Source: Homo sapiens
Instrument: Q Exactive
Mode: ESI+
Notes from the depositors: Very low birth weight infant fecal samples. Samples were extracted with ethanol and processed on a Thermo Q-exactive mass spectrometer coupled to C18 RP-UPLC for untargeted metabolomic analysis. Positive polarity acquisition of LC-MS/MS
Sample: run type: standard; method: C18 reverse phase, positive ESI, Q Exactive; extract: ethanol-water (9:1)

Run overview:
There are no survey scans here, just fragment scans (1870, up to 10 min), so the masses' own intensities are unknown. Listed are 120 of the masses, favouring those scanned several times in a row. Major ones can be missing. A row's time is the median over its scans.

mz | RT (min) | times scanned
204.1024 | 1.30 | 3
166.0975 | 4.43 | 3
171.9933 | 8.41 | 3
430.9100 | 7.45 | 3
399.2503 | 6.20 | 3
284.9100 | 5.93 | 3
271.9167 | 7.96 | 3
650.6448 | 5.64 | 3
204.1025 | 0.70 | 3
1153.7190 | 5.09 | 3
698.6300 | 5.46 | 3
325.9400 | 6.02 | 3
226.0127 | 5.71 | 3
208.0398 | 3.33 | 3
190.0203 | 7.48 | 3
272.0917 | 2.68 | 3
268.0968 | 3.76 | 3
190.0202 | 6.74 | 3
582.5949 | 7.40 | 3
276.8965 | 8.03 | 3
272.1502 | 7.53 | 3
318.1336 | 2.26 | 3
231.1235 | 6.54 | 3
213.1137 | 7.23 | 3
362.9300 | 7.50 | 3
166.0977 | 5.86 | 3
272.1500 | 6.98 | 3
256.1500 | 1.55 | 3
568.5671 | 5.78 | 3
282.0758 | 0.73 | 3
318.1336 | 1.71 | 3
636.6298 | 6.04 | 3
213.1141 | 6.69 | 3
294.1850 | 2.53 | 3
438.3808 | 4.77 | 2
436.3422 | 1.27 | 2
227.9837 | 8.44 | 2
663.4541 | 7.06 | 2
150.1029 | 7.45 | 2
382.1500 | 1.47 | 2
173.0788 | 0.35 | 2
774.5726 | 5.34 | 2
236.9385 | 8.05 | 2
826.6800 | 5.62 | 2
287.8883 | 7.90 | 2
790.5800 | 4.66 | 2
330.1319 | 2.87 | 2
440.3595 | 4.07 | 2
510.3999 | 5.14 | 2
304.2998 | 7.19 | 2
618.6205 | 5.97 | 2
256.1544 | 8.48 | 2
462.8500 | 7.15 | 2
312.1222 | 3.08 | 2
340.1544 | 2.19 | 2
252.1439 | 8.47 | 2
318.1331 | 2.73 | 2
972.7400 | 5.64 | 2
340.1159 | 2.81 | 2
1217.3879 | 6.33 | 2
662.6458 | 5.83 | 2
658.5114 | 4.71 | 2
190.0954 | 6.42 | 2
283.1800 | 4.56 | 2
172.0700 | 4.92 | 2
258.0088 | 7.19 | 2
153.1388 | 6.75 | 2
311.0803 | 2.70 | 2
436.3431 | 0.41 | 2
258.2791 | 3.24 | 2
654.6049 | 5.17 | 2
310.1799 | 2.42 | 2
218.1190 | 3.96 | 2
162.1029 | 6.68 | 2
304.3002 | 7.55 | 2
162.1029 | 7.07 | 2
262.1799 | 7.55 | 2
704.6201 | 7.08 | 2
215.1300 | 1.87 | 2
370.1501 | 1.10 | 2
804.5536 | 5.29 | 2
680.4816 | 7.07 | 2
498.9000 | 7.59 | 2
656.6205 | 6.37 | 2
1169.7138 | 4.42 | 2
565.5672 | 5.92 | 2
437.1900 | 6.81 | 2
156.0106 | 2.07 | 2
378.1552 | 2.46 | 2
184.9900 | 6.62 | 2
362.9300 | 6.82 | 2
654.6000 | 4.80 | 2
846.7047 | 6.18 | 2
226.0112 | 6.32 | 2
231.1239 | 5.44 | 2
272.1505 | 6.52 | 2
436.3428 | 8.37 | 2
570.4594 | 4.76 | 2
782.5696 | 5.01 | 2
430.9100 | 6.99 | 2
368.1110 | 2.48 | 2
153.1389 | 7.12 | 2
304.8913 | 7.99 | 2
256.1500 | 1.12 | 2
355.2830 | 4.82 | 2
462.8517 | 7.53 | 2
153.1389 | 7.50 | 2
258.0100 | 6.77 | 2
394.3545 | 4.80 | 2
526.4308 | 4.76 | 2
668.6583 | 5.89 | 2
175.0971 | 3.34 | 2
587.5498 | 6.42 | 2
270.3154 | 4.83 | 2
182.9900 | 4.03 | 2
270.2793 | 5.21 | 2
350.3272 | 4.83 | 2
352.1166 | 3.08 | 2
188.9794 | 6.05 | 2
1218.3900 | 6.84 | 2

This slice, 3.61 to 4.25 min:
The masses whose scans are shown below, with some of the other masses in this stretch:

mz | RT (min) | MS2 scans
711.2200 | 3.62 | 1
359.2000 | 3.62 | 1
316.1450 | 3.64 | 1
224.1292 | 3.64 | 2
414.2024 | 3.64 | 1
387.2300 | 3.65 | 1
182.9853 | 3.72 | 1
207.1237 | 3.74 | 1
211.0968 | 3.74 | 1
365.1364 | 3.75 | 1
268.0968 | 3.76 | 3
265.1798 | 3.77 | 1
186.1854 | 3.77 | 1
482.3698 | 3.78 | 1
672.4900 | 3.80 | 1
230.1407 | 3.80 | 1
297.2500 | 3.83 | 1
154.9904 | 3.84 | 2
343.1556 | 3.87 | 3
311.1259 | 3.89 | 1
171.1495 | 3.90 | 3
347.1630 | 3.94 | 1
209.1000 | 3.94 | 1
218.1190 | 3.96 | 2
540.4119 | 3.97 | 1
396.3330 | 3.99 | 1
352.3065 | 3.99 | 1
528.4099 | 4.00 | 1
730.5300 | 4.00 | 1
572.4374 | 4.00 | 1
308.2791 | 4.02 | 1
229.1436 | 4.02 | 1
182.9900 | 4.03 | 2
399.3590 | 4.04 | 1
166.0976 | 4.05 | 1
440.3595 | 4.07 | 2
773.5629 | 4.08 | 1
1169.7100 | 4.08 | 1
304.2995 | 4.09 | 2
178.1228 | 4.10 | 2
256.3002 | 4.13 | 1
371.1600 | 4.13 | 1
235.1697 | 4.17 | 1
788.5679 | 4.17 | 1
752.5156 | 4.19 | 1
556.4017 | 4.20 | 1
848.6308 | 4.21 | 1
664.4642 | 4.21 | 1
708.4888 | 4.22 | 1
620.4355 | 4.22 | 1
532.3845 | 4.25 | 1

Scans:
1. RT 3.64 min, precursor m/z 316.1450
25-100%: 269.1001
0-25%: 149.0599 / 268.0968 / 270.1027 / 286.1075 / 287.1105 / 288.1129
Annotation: Best ion formula, uncertain: C18H20NO4+. What was isolated is the M+2 isotope of that ion.

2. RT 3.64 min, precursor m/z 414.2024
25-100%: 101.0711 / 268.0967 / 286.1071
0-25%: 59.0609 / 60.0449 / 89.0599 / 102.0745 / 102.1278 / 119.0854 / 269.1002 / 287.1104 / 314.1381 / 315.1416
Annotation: Ranked ion formulas (unconfirmed): C22H28N3O5+ 0.61. The first would be C22H27N3O5 as [M+H]+. Assuming C22H28N3O5+: peaks explained: 314.1381 C18H20NO4+, 286.1071 C16H16NO4+, 268.0967 C16H14NO3+, 102.1278 C6H16N+, 101.0711 C4H9N2O+, 60.0449 C2H6NO+, 59.0609 C2H7N2+. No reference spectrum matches.

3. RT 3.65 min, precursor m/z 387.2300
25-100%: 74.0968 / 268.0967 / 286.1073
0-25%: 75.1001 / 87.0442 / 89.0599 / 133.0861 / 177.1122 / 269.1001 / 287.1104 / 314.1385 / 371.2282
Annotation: Ion C22H31N2O4+, likely [M+H]+ of C22H30N2O4; structure open.
Fragment ions:
  74.0968: C4H12N+
  286.1073: C16H16NO4+
  314.1385: C18H20NO4+ loss of C4H11N

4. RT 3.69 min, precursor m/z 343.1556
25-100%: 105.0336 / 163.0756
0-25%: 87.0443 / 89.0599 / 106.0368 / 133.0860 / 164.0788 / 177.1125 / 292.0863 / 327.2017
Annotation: [M+H]+ of C20H22O5; best candidate, uncertain: Di(propylene glycol) dibenzoate, CC(COCC(C)OC(=O)c1ccccc1)OC(=O)c1ccccc1. Class: Benzene and substituted derivatives.
Chance of each structure for C20H22O5 [M+H]+:
  Di(propylene glycol) dibenzoate, CC(COCC(C)OC(=O)c1ccccc1)OC(=O)c1ccccc1 (59%)
  2-(2-benzoyloxypropoxy)propyl benzoate, CC(COC(=O)c1ccccc1)OCC(C)OC(=O)c1ccccc1 (11%)
  3-(3-benzoyloxypropoxy)propyl benzoate, O=C(OCCCOCCCOC(=O)c1ccccc1)c1ccccc1 (10%)
  2-(1-benzoyloxypropan-2-yloxy)propyl benzoate, CC(COC(=O)c1ccccc1)OC(C)COC(=O)c1ccccc1 (9%)
  something else (11%)
Fragment ions:
  87.0443: C4H7O2+
  105.0336: C7H5O+
  163.0756: C10H11O2+

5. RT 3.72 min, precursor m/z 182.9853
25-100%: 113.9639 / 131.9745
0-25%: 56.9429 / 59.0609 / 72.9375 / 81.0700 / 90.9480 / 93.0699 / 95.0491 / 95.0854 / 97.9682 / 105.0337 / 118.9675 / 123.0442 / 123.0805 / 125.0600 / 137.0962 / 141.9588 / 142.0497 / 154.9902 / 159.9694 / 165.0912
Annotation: Likely inorganic or metal-containing ion.

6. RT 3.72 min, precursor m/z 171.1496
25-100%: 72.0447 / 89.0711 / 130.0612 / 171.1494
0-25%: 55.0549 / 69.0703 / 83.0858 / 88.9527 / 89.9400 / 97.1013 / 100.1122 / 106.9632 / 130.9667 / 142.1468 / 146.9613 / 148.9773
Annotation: Ion C9H19N2O+, likely [M+H]+ of C9H18N2O; structure open.

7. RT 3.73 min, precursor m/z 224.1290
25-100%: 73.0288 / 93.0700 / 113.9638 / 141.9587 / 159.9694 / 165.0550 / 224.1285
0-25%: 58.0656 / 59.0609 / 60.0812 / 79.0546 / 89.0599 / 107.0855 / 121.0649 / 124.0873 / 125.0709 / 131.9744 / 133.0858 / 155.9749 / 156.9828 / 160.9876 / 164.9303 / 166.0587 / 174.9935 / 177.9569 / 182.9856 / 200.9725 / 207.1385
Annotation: Best ion formula, uncertain: C12H18NO3+.

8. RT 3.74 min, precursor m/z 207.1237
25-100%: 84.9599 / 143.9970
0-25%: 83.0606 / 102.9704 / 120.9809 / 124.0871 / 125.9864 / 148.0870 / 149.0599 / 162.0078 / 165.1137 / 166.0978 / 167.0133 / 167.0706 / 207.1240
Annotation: Best ion formula, uncertain: C10H15N4O+. This spectrum alone may not be enough to confirm it. Much of the strong signal is not assigned to this ion.

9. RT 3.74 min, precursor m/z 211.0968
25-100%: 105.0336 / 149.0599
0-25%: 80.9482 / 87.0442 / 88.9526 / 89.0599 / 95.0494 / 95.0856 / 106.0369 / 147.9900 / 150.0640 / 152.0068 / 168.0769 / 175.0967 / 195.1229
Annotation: [M+H]+ of C11H14O4; best candidate, uncertain: 2-(2-Hydroxyethoxy)ethyl benzoate, O=C(OCCOCCO)c1ccccc1. Class: Benzene and substituted derivatives.
Chance of each structure for C11H14O4 [M+H]+:
  2-(2-Hydroxyethoxy)ethyl benzoate, O=C(OCCOCCO)c1ccccc1 (57%)
  something else (43%)
Fragment ions:
  87.0442: C4H7O2+
  89.0599: C4H9O2+
  105.0336: C7H5O+
  149.0599: C9H9O2+ loss of C2H6O2

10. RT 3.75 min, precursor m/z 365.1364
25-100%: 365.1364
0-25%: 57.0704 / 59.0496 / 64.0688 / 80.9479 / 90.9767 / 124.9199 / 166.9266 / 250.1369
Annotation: Best ion formula, uncertain: C20H22NaO5+.
Fragment ions:
  57.0704: C4H9+
  59.0496: C3H7O+
  365.1364: precursor

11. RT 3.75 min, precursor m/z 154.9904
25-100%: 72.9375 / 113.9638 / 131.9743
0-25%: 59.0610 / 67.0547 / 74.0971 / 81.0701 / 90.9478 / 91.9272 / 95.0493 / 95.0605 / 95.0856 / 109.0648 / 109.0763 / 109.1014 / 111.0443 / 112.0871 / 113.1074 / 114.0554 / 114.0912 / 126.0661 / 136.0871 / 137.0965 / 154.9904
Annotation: Likely inorganic or metal-containing ion.

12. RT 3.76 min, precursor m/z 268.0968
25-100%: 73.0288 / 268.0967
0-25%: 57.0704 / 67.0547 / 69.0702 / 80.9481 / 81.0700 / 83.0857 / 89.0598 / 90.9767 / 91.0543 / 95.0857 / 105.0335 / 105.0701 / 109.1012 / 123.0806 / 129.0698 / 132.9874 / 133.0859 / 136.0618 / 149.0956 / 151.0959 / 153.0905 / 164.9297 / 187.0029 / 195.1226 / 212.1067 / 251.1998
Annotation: Ion C16H14NO3+, likely [M+H]+ of C16H13NO3; structure open.

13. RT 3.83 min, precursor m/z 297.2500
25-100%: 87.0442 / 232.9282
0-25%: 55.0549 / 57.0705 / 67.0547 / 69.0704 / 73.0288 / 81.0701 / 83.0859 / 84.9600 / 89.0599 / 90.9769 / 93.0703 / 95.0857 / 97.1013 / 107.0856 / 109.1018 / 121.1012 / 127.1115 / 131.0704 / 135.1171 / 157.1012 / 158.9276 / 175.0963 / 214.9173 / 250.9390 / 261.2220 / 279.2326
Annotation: By mass alone: 97.1013 C7H13+, 95.0857 C7H11+, 89.0599 C4H9O2+, 87.0442 C4H7O2+, 81.0701 C6H9+, 69.0704 C5H9+, 67.0547 C5H7+, 57.0705 C4H9+. No confident formula. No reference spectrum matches.

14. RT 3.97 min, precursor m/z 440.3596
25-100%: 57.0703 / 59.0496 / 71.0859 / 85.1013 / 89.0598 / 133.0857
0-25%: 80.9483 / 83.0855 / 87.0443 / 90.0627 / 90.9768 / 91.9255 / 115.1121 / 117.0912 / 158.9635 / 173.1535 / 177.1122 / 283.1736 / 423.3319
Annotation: Ion C22H50NO7+, likely [M+NH4]+ of C22H46O7; structure open. Class: Organooxygen compounds.
Chance of each structure for C22H46O7 [M+NH4]+:
  CCCCCCCCCCOCCOCCOCCOCCOCCOCCO (44%)
  CC(C)CCCCCCCOCCOCCOCCOCCOCCOCCO (7%)
  something else (49%)
Fragment ions:
  57.0703: C4H9+
  59.0496: C3H7O+
  71.0859: C5H11+
  83.0855: C6H11+
  85.1013: C6H13+
  87.0443: C4H7O2+
  89.0598: C4H9O2+
  115.1121: C7H15O+
  117.0912: C6H13O2+
  133.0857: C6H13O3+
  173.1535: C10H21O2+
  177.1122: C8H17O4+
  423.3319: C22H47O7+ loss of NH3

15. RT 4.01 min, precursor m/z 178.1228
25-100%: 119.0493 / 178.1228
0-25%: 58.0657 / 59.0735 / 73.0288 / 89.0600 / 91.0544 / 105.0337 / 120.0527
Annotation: The ion is C11H16NO+. Class: Benzene and substituted derivatives.
Chance of each structure for C11H16NO [M]+:
  (3-formylphenyl)methyl-trimethylazanium, C[N+](C)(C)Cc1cccc(C=O)c1 (34%)
  (2-formylphenyl)methyl-trimethylazanium, C[N+](C)(C)Cc1ccccc1C=O (27%)
  trimethyl(phenacyl)azanium, C[N+](C)(C)CC(=O)c1ccccc1 (16%)
  (4-formylphenyl)methyl-trimethylazanium, C[N+](C)(C)Cc1ccc(C=O)cc1 (4%)
  something else (19%)
Fragment ions:
  58.0657: C3H8N+
  91.0544: C7H7+ loss of C4H9NO
  119.0493: C8H7O+ loss of C3H9N
  178.1228: precursor

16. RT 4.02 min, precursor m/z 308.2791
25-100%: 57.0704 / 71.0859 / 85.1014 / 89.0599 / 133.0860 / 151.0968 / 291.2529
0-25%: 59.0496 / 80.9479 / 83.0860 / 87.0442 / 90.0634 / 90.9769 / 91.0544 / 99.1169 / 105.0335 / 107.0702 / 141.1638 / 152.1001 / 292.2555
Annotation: Ion C16H38NO4+, likely [M+NH4]+ of C16H34O4; structure open. Class: Organooxygen compounds.
Chance of each structure for C16H34O4 [M+NH4]+:
  2-[2-(2-decoxyethoxy)ethoxy]ethanol, CCCCCCCCCCOCCOCCOCCO (49%)
  2-[2-[2-(8-methylnonoxy)ethoxy]ethoxy]ethanol, CC(C)CCCCCCCOCCOCCOCCO (14%)
  2-[2-[2-(3-methylnonoxy)ethoxy]ethoxy]ethanol, CCCCCCC(C)CCOCCOCCOCCO (6%)
  2-[2-[2-(7-methylnonoxy)ethoxy]ethoxy]ethanol, CCC(C)CCCCCCOCCOCCOCCO (4%)
  something else (27%)
Fragment ions:
  57.0704: C4H9+
  59.0496: C3H7O+
  71.0859: C5H11+
  85.1014: C6H13+
  87.0442: C4H7O2+
  151.0968: C6H15O4+
  291.2529: C16H35O4+ loss of NH3

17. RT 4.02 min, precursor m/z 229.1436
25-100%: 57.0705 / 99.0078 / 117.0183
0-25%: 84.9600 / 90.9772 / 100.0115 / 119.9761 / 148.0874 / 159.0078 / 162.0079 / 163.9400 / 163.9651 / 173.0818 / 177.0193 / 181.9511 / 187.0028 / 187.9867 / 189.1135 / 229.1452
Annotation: Ion C12H21O4+, likely [M+H]+ of C12H20O4; structure open. Class: Fatty Acyls.
Fragment ions:
  57.0705: C4H9+
  99.0078: C4H3O3+
  117.0183: C4H5O4+
  189.1135: C9H17O4+ loss of C3H4
  229.1452: precursor

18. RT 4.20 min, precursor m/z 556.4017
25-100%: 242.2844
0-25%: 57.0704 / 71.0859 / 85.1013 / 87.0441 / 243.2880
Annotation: By mass alone: 87.0441 C4H7O2+, 85.1013 C6H13+, 71.0859 C5H11+, 57.0704 C4H9+. Ranked ion formulas (unconfirmed): C34H54NO5+ 0.27. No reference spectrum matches.

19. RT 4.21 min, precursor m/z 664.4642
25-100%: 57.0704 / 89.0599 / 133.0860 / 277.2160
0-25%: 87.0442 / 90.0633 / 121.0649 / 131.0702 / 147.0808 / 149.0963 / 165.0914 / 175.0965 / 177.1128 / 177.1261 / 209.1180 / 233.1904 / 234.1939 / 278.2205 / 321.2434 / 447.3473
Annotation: Level 3: related to the [M+NH4]+ ion of Nonoxynol-9, CCCCCCCCCc1ccc(OCCOCCOCCOCCOCCOCCOCCOCCOCCO)cc1, with +CH2O (+30.0106 Da). Likely C34H62O11, observed as [M+NH4]+. The link is tentative.
Fragment ions:
  57.0704: C4H9+
  87.0442: C4H7O2+
  89.0599: C4H9O2+
  121.0649: C8H9O+
  131.0702: C6H11O3+
  133.0860: C6H13O3+
  147.0808: C10H11O+
  149.0963: C10H13O+
  165.0914: C10H13O2+
  175.0965: C8H15O4+
  177.1128: C8H17O4+
  209.1180: C12H17O3+
  277.2160: C18H29O2+
  321.2434: C20H33O3+

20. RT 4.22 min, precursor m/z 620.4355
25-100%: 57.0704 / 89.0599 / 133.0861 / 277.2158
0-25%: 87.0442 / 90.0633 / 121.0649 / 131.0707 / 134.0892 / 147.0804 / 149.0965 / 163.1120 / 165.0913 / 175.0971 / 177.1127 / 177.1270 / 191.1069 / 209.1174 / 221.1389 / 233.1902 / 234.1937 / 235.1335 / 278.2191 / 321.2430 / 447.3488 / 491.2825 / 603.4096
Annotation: Level 3: related to the [M+NH4]+ ion of Nonoxynol-9, CCCCCCCCCc1ccc(OCCOCCOCCOCCOCCOCCOCCOCCOCCO)cc1, with -CH2 (-14.0157 Da). Formula C32H58O10, [M+NH4]+. Likely change: one CH2 fewer (demethylated form or lower homolog). Treat the relationship as a lead only.
Fragment ions:
  57.0704: C4H9+
  87.0442: C4H7O2+
  89.0599: C4H9O2+
  121.0649: C8H9O+
  131.0707: C6H11O3+
  133.0861: C6H13O3+
  147.0804: C10H11O+
  149.0965: C10H13O+
  163.1120: C11H15O+
  165.0913: C10H13O2+
  175.0971: C8H15O4+
  177.1127: C8H17O4+
  191.1069: C12H15O2+
  209.1174: C12H17O3+
  221.1389: C10H21O5+
  233.1902: C16H25O+
  277.2158: C18H29O2+
  321.2430: C20H33O3+
  603.4096: C32H59O10+ loss of NH3

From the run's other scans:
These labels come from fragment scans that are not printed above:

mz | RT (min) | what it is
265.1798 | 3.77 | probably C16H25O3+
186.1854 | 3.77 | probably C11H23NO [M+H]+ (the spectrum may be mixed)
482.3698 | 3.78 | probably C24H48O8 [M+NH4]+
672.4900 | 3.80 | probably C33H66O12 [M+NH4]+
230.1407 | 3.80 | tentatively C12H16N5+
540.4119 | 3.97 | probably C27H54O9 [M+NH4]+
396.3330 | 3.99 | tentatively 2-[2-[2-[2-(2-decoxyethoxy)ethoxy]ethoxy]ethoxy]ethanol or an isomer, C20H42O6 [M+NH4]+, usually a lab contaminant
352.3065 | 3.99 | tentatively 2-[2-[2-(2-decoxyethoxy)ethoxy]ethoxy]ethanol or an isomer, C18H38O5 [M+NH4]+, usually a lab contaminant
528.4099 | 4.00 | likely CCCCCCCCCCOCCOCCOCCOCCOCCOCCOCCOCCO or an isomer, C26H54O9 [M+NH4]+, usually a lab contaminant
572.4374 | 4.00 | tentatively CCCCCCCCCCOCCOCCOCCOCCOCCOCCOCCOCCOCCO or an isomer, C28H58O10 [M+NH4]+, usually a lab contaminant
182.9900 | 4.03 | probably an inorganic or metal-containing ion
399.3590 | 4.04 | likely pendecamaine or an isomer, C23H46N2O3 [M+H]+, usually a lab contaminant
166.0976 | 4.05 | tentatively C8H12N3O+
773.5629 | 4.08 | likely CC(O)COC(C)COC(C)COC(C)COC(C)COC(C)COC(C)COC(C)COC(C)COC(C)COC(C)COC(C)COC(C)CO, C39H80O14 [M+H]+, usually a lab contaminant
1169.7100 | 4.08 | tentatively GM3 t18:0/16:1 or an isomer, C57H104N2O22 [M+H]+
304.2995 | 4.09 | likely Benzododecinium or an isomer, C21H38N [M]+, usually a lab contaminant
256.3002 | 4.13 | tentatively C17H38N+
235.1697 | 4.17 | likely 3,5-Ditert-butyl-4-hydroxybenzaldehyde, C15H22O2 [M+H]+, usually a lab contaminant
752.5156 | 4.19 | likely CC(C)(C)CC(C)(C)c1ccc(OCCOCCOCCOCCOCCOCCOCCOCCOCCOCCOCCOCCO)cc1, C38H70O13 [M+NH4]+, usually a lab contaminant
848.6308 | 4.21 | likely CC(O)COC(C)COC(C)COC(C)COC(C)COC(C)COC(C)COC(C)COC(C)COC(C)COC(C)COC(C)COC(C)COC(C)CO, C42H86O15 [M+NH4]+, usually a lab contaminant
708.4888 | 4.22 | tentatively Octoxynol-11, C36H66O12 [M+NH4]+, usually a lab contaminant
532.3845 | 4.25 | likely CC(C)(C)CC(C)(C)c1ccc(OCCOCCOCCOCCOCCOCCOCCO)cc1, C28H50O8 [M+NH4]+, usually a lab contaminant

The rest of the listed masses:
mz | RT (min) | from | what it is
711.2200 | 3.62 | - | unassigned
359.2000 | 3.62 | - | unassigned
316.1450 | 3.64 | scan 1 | perhaps an isotope peak of C18H20NO4+
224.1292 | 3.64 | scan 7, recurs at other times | tentatively C12H18NO3+ (perhaps background, or a peak's tail)
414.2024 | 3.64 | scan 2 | unassigned
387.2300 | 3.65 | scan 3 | probably C22H30N2O4 [M+H]+
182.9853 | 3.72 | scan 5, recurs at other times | probably an inorganic or metal-containing ion (perhaps background, or a peak's tail)
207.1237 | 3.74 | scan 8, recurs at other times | tentatively C10H15N4O+ (the spectrum may be mixed) (perhaps background, or a peak's tail)
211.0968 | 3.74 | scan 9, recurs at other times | tentatively 2-(2-Hydroxyethoxy)ethyl benzoate, C11H14O4 [M+H]+, usually a lab contaminant (perhaps background, or a peak's tail)
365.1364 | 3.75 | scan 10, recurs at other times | tentatively C20H22NaO5+ (perhaps background, or a peak's tail)
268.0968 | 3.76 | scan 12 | probably C16H13NO3 [M+H]+
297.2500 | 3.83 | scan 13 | unassigned
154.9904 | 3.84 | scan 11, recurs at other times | probably an inorganic or metal-containing ion (perhaps background, or a peak's tail)
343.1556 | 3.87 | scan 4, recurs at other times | tentatively Di(propylene glycol) dibenzoate, C20H22O5 [M+H]+, usually a lab contaminant (perhaps background, or a peak's tail)
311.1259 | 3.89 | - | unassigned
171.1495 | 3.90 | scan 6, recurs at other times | probably C9H18N2O [M+H]+ (perhaps background, or a peak's tail)
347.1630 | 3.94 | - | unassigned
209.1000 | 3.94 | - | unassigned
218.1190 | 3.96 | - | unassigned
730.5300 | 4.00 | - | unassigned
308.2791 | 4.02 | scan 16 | probably C16H34O4 [M+NH4]+
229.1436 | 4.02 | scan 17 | probably C12H20O4 [M+H]+
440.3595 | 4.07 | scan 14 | probably C22H46O7 [M+NH4]+
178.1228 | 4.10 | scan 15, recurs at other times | C11H16NO+ (perhaps background, or a peak's tail)
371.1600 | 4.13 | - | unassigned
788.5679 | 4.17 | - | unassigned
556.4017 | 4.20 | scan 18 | unassigned
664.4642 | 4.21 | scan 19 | probably C34H62O11 [M+NH4]+, in a PEG-type series, so probably a contaminant
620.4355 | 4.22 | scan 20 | probably C32H58O10 [M+NH4]+, in a PEG-type series, so probably a contaminant